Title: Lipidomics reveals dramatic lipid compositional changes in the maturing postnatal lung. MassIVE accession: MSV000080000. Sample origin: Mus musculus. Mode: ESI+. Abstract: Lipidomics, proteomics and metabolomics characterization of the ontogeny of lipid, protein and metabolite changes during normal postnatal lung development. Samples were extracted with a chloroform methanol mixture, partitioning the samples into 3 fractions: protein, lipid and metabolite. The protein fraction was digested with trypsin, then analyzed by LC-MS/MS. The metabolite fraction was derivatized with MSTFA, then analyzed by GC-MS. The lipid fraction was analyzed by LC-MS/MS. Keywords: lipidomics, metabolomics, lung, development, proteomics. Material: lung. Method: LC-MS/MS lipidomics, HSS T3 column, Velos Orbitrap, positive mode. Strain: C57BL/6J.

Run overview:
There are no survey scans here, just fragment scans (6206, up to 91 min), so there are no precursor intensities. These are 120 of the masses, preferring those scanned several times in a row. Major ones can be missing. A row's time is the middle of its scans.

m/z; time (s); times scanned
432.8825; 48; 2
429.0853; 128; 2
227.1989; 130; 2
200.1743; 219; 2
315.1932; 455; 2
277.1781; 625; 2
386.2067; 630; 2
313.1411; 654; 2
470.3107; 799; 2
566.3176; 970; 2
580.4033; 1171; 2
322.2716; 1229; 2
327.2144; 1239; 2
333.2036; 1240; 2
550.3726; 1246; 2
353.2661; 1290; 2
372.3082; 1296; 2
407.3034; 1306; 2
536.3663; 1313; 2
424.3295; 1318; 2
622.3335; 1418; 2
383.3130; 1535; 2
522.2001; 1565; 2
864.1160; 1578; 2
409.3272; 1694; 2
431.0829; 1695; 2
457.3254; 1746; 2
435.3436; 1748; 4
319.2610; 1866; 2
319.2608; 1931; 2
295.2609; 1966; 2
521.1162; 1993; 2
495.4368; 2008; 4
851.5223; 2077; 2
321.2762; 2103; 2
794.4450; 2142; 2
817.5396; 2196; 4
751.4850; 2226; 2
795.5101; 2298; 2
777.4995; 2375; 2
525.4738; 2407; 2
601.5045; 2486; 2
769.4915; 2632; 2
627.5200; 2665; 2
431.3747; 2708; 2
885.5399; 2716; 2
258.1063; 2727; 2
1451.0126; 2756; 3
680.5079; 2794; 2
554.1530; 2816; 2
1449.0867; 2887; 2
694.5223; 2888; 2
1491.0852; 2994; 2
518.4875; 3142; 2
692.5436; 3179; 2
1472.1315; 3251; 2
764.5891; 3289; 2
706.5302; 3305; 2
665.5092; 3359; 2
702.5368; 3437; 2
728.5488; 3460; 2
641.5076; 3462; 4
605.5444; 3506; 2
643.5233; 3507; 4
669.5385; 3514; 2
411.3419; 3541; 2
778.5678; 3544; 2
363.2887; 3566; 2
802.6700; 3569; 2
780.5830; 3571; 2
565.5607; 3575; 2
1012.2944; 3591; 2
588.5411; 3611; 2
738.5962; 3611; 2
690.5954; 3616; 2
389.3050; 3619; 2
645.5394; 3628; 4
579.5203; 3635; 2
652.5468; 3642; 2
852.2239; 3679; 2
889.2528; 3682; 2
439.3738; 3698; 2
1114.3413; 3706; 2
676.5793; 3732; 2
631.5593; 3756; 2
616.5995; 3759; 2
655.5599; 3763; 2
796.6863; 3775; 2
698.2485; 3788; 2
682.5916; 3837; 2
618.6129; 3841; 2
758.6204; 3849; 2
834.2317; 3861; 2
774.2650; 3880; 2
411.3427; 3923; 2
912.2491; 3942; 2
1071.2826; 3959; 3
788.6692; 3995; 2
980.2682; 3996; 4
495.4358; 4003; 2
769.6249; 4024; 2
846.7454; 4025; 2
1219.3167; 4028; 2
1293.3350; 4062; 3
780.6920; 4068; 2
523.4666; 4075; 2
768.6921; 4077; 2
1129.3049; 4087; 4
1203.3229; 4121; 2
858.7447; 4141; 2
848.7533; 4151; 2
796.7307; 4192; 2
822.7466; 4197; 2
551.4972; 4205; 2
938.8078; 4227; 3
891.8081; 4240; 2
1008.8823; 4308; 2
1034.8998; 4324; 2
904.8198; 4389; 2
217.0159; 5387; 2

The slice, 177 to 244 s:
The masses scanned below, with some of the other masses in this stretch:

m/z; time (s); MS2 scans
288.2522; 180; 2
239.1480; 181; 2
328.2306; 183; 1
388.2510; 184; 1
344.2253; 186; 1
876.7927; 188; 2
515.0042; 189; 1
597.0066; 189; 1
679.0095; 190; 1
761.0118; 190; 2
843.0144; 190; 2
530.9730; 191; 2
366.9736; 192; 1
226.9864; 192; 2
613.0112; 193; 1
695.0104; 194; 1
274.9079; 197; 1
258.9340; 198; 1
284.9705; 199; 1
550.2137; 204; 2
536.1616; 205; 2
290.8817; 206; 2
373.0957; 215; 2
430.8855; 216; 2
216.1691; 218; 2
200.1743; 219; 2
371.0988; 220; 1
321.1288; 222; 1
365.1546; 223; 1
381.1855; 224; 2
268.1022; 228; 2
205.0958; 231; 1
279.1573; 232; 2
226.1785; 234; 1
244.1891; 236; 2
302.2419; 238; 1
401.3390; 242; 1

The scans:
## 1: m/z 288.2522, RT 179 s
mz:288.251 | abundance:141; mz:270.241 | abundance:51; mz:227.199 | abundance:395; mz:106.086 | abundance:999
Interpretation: [M+H]+ of C16H33NO3; probably Lauryl diethanolamide, CCCCCCCCCCCC(=O)N(CCO)CCO or a near isomer. Likely class: Fatty Acyls.
Possible structures for C16H33NO3 [M+H]+ (probability):
Lauryl diethanolamide, CCCCCCCCCCCC(=O)N(CCO)CCO (0.43)
none of these (0.57)
Fragment ions:
288.251: C16H34NO3+ precursor
270.241: C16H32NO2+ (loss of H2O)
227.199: C14H27O2+ (loss of C2H7NO)
106.086: C4H12NO2+ (loss of C12H22O)

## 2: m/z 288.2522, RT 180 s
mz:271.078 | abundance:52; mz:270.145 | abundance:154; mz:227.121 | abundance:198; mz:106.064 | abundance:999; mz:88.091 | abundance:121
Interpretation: Ion formula probably C16H34NO3+. This scan alone may not settle the call.
Possible structures for C16H33NO3 [M+H]+ (probability):
Lauryl diethanolamide, CCCCCCCCCCCC(=O)N(CCO)CCO (0.21)
none of these (0.79)
Fragment ions:
106.064: C7H8N+

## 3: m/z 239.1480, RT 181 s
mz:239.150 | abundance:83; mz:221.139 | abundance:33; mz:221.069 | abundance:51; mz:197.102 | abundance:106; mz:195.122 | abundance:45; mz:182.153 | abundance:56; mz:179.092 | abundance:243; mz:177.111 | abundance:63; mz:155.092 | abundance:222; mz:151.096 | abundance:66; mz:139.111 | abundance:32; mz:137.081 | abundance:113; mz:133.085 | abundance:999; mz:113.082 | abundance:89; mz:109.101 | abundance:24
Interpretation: [M+H]+ of C10H22O6; best candidate, uncertain: pentaethylene glycol, OCCOCCOCCOCCOCCO. This spectrum alone may not be enough to confirm it.
Possible structures for C10H22O6 [M+H]+ (probability):
pentaethylene glycol, OCCOCCOCCOCCOCCO (0.63)
none of these (0.37)
Fragment ions:
239.150: C10H23O6+ precursor
195.122: C8H19O5+ (loss of C2H4O)
177.111: C8H17O4+ (loss of C2H6O2)
151.096: C6H15O4+ (loss of C4H8O2)
133.085: C6H13O3+ (loss of C4H10O3)

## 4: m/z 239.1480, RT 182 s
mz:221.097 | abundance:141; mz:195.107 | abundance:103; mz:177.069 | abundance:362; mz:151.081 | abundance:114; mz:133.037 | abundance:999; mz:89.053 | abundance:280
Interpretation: Ion formula probably C10H23O6+. This scan alone may not settle the call. Some main peaks are unassigned, so the spectrum may be mixed.

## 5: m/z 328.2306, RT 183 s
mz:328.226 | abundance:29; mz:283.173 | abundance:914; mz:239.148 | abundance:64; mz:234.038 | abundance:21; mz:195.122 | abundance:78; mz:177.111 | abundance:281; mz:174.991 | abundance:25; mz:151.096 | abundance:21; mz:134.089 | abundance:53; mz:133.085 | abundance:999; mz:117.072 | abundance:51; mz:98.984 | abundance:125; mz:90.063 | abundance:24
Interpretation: Ion C14H34NO7+, likely [M+NH4]+ of C14H30O7; structure open. Likely class: Organooxygen compounds.
Possible structures for C14H30O7 [M+NH4]+ (probability):
CCOCCOCCOCCOCCOCCOCCO (0.47)
none of these (0.53)
Fragment ions:
283.173: C12H27O7+ (loss of C2H7N)
239.148: C10H23O6+ (loss of C4H11NO)
195.122: C8H19O5+ (loss of C6H15NO2)
177.111: C8H17O4+
133.085: C6H13O3+

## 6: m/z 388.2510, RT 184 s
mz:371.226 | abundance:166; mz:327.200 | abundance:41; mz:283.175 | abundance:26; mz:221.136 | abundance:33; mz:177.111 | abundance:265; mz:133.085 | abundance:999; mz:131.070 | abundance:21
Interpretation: C16H34O9, seen as [M+NH4]+; assigned to Octaethylene glycol, OCCOCCOCCOCCOCCOCCOCCOCCO. Likely class: Organooxygen compounds.
Possible structures for C16H34O9 [M+NH4]+ (probability):
Octaethylene glycol, OCCOCCOCCOCCOCCOCCOCCOCCO (0.92)
none of these (0.08)
Fragment ions:
371.226: C16H35O9+ (loss of NH3)
327.200: C14H31O8+ (loss of C2H7NO)
177.111: C8H17O4+
133.085: C6H13O3+

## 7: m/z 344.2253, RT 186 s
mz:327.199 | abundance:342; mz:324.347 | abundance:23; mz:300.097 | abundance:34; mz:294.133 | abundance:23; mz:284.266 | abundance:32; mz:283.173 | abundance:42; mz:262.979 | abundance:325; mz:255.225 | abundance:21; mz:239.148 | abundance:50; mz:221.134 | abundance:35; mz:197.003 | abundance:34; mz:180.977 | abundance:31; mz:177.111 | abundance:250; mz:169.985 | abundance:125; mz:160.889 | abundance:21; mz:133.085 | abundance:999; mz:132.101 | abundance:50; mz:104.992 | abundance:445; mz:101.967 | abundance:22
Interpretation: C14H30O8, seen as [M+NH4]+; assigned to heptaethylene glycol, OCCOCCOCCOCCOCCOCCOCCO. Likely class: Organooxygen compounds.
Possible structures for C14H30O8 [M+NH4]+ (probability):
heptaethylene glycol, OCCOCCOCCOCCOCCOCCOCCO (0.92)
none of these (0.08)
Fragment ions:
327.199: C14H31O8+ (loss of NH3)
283.173: C12H27O7+ (loss of C2H7NO)
239.148: C10H23O6+ (loss of C4H11NO2)
177.111: C8H17O4+
133.085: C6H13O3+

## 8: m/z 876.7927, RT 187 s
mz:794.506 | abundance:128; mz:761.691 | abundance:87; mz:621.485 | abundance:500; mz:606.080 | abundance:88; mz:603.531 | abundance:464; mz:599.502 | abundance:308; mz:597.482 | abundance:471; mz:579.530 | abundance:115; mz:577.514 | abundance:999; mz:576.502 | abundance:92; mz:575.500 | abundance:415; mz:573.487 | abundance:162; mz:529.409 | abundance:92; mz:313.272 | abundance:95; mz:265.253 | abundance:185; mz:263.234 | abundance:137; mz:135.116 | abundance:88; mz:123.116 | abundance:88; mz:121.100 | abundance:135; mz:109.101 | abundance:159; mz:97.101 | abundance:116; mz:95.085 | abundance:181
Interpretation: [M+NH4]+ of TG 52:2, C55H102O6 (rule-based lipid annotation). Sum composition; the individual chains are not resolved.
Fragment ions:
603.531: C39H71O4+
579.530: C37H71O4+
577.514: C37H69O4+
575.500: C37H67O4+
313.272: C19H37O3+
263.234: C18H31O+
135.116: C10H15+
123.116: C9H15+
121.100: C9H13+
109.101: C8H13+
97.101: C7H13+
95.085: C7H11+

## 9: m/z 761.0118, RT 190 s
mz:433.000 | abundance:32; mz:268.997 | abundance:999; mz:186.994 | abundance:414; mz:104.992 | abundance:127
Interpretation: Likely salt cluster ion: C18H27O18Na10+.

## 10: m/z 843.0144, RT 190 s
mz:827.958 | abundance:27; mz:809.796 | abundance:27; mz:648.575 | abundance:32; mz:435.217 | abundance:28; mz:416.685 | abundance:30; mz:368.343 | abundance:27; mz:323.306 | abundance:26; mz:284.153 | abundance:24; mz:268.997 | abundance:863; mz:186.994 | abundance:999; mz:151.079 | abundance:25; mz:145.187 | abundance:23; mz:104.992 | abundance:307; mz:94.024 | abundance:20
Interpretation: Likely salt cluster ion: C20H30O20Na11+.

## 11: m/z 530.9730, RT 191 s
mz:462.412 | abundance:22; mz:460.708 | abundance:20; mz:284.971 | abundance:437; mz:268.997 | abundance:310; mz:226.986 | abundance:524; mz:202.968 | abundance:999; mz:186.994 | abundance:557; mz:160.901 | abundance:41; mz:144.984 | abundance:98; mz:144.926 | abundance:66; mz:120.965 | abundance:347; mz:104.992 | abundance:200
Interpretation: Reads as inorganic or metal-containing ion.

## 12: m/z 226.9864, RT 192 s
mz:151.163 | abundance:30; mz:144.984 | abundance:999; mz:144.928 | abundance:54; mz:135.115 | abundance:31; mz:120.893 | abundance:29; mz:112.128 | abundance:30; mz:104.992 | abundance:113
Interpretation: Reads as inorganic or metal-containing ion.

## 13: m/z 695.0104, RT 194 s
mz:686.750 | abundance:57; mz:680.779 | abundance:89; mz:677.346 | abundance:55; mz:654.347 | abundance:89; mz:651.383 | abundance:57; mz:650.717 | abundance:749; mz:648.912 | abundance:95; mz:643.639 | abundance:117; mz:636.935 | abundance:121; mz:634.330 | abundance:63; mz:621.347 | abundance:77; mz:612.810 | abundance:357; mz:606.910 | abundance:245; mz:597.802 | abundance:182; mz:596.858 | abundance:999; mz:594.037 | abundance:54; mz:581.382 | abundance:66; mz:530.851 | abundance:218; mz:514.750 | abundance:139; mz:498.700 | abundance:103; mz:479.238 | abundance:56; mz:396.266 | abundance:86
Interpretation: Reads as inorganic or metal-containing ion.

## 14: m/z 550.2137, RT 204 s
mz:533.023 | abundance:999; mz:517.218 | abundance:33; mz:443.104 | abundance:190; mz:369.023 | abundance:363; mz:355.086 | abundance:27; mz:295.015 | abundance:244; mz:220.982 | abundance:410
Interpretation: Reads as siloxane background ion. This scan alone may not settle the call.

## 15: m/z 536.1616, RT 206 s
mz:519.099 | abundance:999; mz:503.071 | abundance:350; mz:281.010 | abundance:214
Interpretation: Reads as siloxane background ion. This scan alone may not settle the call.

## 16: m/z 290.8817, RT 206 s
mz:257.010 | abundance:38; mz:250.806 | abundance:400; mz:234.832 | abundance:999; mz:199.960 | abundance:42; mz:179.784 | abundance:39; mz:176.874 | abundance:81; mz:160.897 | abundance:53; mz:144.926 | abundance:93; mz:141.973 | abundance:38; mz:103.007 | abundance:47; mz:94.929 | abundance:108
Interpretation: Reads as inorganic or metal-containing ion.

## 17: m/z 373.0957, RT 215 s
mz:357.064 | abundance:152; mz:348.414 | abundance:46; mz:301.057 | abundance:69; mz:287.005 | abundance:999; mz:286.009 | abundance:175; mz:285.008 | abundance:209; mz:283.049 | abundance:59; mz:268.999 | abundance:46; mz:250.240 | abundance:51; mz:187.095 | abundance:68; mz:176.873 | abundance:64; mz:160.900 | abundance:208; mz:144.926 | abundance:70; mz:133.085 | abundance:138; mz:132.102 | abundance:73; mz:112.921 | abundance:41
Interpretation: Low-mass fragments fit 132.102 C6H14NO2+. Formula candidates: C13H17N4O9+, score 0.14.

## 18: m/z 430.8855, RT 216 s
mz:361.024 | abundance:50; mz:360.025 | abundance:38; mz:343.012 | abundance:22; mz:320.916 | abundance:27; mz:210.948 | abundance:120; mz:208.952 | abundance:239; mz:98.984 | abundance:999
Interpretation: Reads as inorganic or metal-containing ion.

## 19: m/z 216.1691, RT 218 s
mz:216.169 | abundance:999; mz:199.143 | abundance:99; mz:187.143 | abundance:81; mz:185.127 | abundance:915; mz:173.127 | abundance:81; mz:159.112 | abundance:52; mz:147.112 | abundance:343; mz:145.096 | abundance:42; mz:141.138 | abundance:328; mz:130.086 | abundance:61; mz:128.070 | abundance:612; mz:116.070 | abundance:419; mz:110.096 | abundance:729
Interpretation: Ion C10H22N3O2+, likely [M+H]+ of C10H21N3O2; structure open. Likely class: Carboxylic acids and derivatives.
Fragment ions:
216.169: C10H22N3O2+ precursor
199.143: C10H19N2O2+ (loss of NH3)
187.143: C9H19N2O2+ (loss of CH3N)
185.127: C9H17N2O2+ (loss of CH5N)
173.127: C8H17N2O2+ (loss of C2H5N)
159.112: C7H15N2O2+ (loss of C3H7N)
147.112: C6H15N2O2+ (loss of C4H7N)
145.096: C6H13N2O2+ (loss of C4H9N)
141.138: C8H17N2+ (loss of C2H5NO2)
130.086: C6H12NO2+ (loss of C4H10N2)
128.070: C6H10NO2+ (loss of C4H12N2)
116.070: C5H10NO2+ (loss of C5H12N2)
110.096: C7H12N+ (loss of C3H10N2O2)

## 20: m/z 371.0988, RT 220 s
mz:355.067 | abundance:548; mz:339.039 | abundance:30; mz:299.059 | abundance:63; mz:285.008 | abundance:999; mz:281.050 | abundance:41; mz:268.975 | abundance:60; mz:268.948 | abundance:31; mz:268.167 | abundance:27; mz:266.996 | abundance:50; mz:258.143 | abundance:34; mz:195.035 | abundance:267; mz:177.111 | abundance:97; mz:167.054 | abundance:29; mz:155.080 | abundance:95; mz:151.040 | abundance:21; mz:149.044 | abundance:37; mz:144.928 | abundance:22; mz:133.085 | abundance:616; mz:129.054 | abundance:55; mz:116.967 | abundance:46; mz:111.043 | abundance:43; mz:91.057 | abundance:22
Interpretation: Reads as siloxane background ion.

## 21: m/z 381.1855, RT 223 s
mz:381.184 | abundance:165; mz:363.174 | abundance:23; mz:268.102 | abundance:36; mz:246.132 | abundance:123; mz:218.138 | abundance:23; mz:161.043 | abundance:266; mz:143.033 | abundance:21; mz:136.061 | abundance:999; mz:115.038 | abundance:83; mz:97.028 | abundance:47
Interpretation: Ion C16H25N6O5+, likely [M+H]+ of C16H24N6O5; structure open. Likely class: Purine nucleosides.
Fragment ions:
381.184: C16H25N6O5+ precursor
246.132: C11H20NO5+ (loss of C5H5N5)
161.043: C6H9O5+
136.061: C5H6N5+
115.038: C5H7O3+
97.028: C5H5O2+

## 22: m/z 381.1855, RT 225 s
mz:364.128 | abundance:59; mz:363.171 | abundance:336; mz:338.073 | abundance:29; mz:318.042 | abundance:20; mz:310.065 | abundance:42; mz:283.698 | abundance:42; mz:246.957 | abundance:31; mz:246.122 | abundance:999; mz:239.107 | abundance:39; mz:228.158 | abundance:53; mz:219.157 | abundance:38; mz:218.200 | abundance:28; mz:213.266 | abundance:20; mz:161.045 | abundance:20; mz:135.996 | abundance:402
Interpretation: Ion C16H25N6O5+, likely [M+H]+ of C16H24N6O5; structure open. Likely class: Purine nucleosides. This scan alone may not settle the call.
Fragment ions:
246.122: C13H16N3O2+ (loss of C3H9N3O3)
228.158: C12H22NO3+ (loss of C4H3N5O2)

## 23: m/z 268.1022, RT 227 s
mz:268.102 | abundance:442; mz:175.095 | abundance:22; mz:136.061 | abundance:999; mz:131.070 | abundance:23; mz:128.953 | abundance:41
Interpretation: Ion formula probably C10H14N5O4+.
Possible structures for C10H13N5O4 [M+H]+ (probability):
2-(6-aminopurin-9-yl)-5-methoxyoxolane-3,4-diol, COC1OC(n2cnc3c(N)ncnc32)C(O)C1O (0.11)
Adenosine, Nc1ncnc2c1ncn2C1OC(CO)C(O)C1O (0.05)
2-(hydroxymethyl)-5-(2-imino-1H-purin-9-yl)oxolane-3,4-diol, N=c1nc2c(c[nH]1)ncn2C1OC(CO)C(O)C1O (0.05)
none of these (0.79)
Fragment ions:
268.102: C10H14N5O4+ precursor
136.061: C5H6N5+ (loss of C5H8O4)

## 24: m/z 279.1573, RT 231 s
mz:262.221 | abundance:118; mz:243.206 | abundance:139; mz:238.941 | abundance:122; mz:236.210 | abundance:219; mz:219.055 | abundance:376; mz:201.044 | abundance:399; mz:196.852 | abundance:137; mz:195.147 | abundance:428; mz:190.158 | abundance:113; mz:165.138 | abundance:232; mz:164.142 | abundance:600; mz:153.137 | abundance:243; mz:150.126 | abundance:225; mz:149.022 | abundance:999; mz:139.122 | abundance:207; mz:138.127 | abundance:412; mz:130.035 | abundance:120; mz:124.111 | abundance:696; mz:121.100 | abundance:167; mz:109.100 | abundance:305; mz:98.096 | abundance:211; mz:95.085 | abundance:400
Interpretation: Ion formula probably C16H23O4+.

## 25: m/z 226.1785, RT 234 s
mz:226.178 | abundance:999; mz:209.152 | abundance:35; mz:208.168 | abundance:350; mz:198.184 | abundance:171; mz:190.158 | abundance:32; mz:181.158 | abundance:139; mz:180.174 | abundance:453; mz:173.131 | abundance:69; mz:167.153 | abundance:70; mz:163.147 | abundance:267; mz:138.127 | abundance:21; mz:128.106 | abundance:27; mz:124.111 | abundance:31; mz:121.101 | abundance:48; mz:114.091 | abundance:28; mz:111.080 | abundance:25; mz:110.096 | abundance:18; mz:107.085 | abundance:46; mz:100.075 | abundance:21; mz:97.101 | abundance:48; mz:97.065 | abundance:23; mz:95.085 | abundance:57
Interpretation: The ion is C13H24NO2+.
Fragment ions:
226.178: C13H24NO2+ precursor
209.152: C13H21O2+ (loss of NH3)
208.168: C13H22NO+ (loss of H2O)
198.184: C12H24NO+ (loss of CO)
190.158: C13H20N+ (loss of 2 H2O)
181.158: C12H21O+ (loss of CH3NO)
180.174: C12H22N+ (loss of CH2O2)
173.131: C13H17+ (loss of 2 H2O + NH3)
163.147: C12H19+ (loss of CH5NO2)
138.127: C9H16N+ (loss of C4H8O2)
128.106: C7H14NO+ (loss of C6H10O)
124.111: C8H14N+ (loss of C5H10O2)
121.101: C9H13+ (loss of C4H11NO2)
114.091: C6H12NO+ (loss of C7H12O)
111.080: C7H11O+ (loss of C6H13NO)
107.085: C8H11+ (loss of C5H13NO2)
100.075: C5H10NO+ (loss of C8H14O)
97.101: C7H13+ (loss of C6H11NO2)
97.065: C6H9O+ (loss of C7H15NO)
95.085: C7H11+ (loss of C6H13NO2)

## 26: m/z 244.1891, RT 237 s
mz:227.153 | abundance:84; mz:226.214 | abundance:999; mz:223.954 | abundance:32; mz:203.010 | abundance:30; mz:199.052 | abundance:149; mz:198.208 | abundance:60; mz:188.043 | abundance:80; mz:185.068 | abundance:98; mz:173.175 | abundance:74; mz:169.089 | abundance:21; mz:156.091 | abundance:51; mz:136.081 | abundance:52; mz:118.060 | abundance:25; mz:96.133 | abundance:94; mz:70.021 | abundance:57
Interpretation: Ion formula probably C13H26NO3+. Another ion of the same compound would help confirm this. Some main peaks are unassigned, so the spectrum may be mixed.

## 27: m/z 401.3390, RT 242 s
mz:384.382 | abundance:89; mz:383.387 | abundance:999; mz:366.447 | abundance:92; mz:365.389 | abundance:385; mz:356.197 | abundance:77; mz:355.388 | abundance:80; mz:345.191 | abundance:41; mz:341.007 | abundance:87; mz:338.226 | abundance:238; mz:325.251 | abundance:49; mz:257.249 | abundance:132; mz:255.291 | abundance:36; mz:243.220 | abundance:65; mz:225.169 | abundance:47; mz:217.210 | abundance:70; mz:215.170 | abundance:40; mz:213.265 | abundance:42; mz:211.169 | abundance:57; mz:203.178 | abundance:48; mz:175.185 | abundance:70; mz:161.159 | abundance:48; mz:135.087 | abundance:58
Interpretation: Ion formula probably C27H45O2+. This scan alone may not settle the call. Some main peaks are unassigned, so the spectrum may be mixed.

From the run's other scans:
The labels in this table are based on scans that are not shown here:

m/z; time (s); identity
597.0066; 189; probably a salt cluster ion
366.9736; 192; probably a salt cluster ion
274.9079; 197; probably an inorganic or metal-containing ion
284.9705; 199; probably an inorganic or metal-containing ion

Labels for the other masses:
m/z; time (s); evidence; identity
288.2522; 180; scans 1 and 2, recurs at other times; likely Lauryl diethanolamide or an isomer, C16H33NO3 [M+H]+, usually a lab contaminant (perhaps background, or a peak's tail)
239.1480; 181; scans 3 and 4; tentatively pentaethylene glycol, C10H22O6 [M+H]+, usually a lab contaminant
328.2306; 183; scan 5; probably C14H30O7 [M+NH4]+
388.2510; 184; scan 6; Octaethylene glycol, C16H34O9 [M+NH4]+, usually a lab contaminant
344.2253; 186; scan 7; heptaethylene glycol, C14H30O8 [M+NH4]+, usually a lab contaminant
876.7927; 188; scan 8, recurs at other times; TG 52:2, C55H102O6 [M+NH4]+ (perhaps background, or a peak's tail)
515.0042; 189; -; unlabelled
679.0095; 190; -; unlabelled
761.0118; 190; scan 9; probably a salt cluster ion
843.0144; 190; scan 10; probably a salt cluster ion
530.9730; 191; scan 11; probably an inorganic or metal-containing ion
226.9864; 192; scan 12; probably an inorganic or metal-containing ion
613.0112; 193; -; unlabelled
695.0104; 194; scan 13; probably an inorganic or metal-containing ion
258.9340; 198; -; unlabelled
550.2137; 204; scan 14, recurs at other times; probably a siloxane background ion (perhaps background, or a peak's tail)
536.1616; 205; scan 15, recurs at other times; probably a siloxane background ion (perhaps background, or a peak's tail)
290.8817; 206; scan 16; probably an inorganic or metal-containing ion
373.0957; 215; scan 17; unlabelled
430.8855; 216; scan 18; probably an inorganic or metal-containing ion
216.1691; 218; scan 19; probably C10H21N3O2 [M+H]+
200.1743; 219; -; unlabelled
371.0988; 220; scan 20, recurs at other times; probably a siloxane background ion (perhaps background, or a peak's tail)
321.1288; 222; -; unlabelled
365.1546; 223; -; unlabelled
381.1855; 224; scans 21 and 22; probably C16H24N6O5 [M+H]+
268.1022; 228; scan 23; tentatively C10H14N5O4+
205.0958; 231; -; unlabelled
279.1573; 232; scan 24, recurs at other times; tentatively C16H23O4+ (perhaps background, or a peak's tail)
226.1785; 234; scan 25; C13H24NO2+
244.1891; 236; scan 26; tentatively C13H26NO3+ (the spectrum may be mixed)
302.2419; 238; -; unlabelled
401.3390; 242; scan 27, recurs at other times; tentatively C27H45O2+ (the spectrum may be mixed) (perhaps background, or a peak's tail)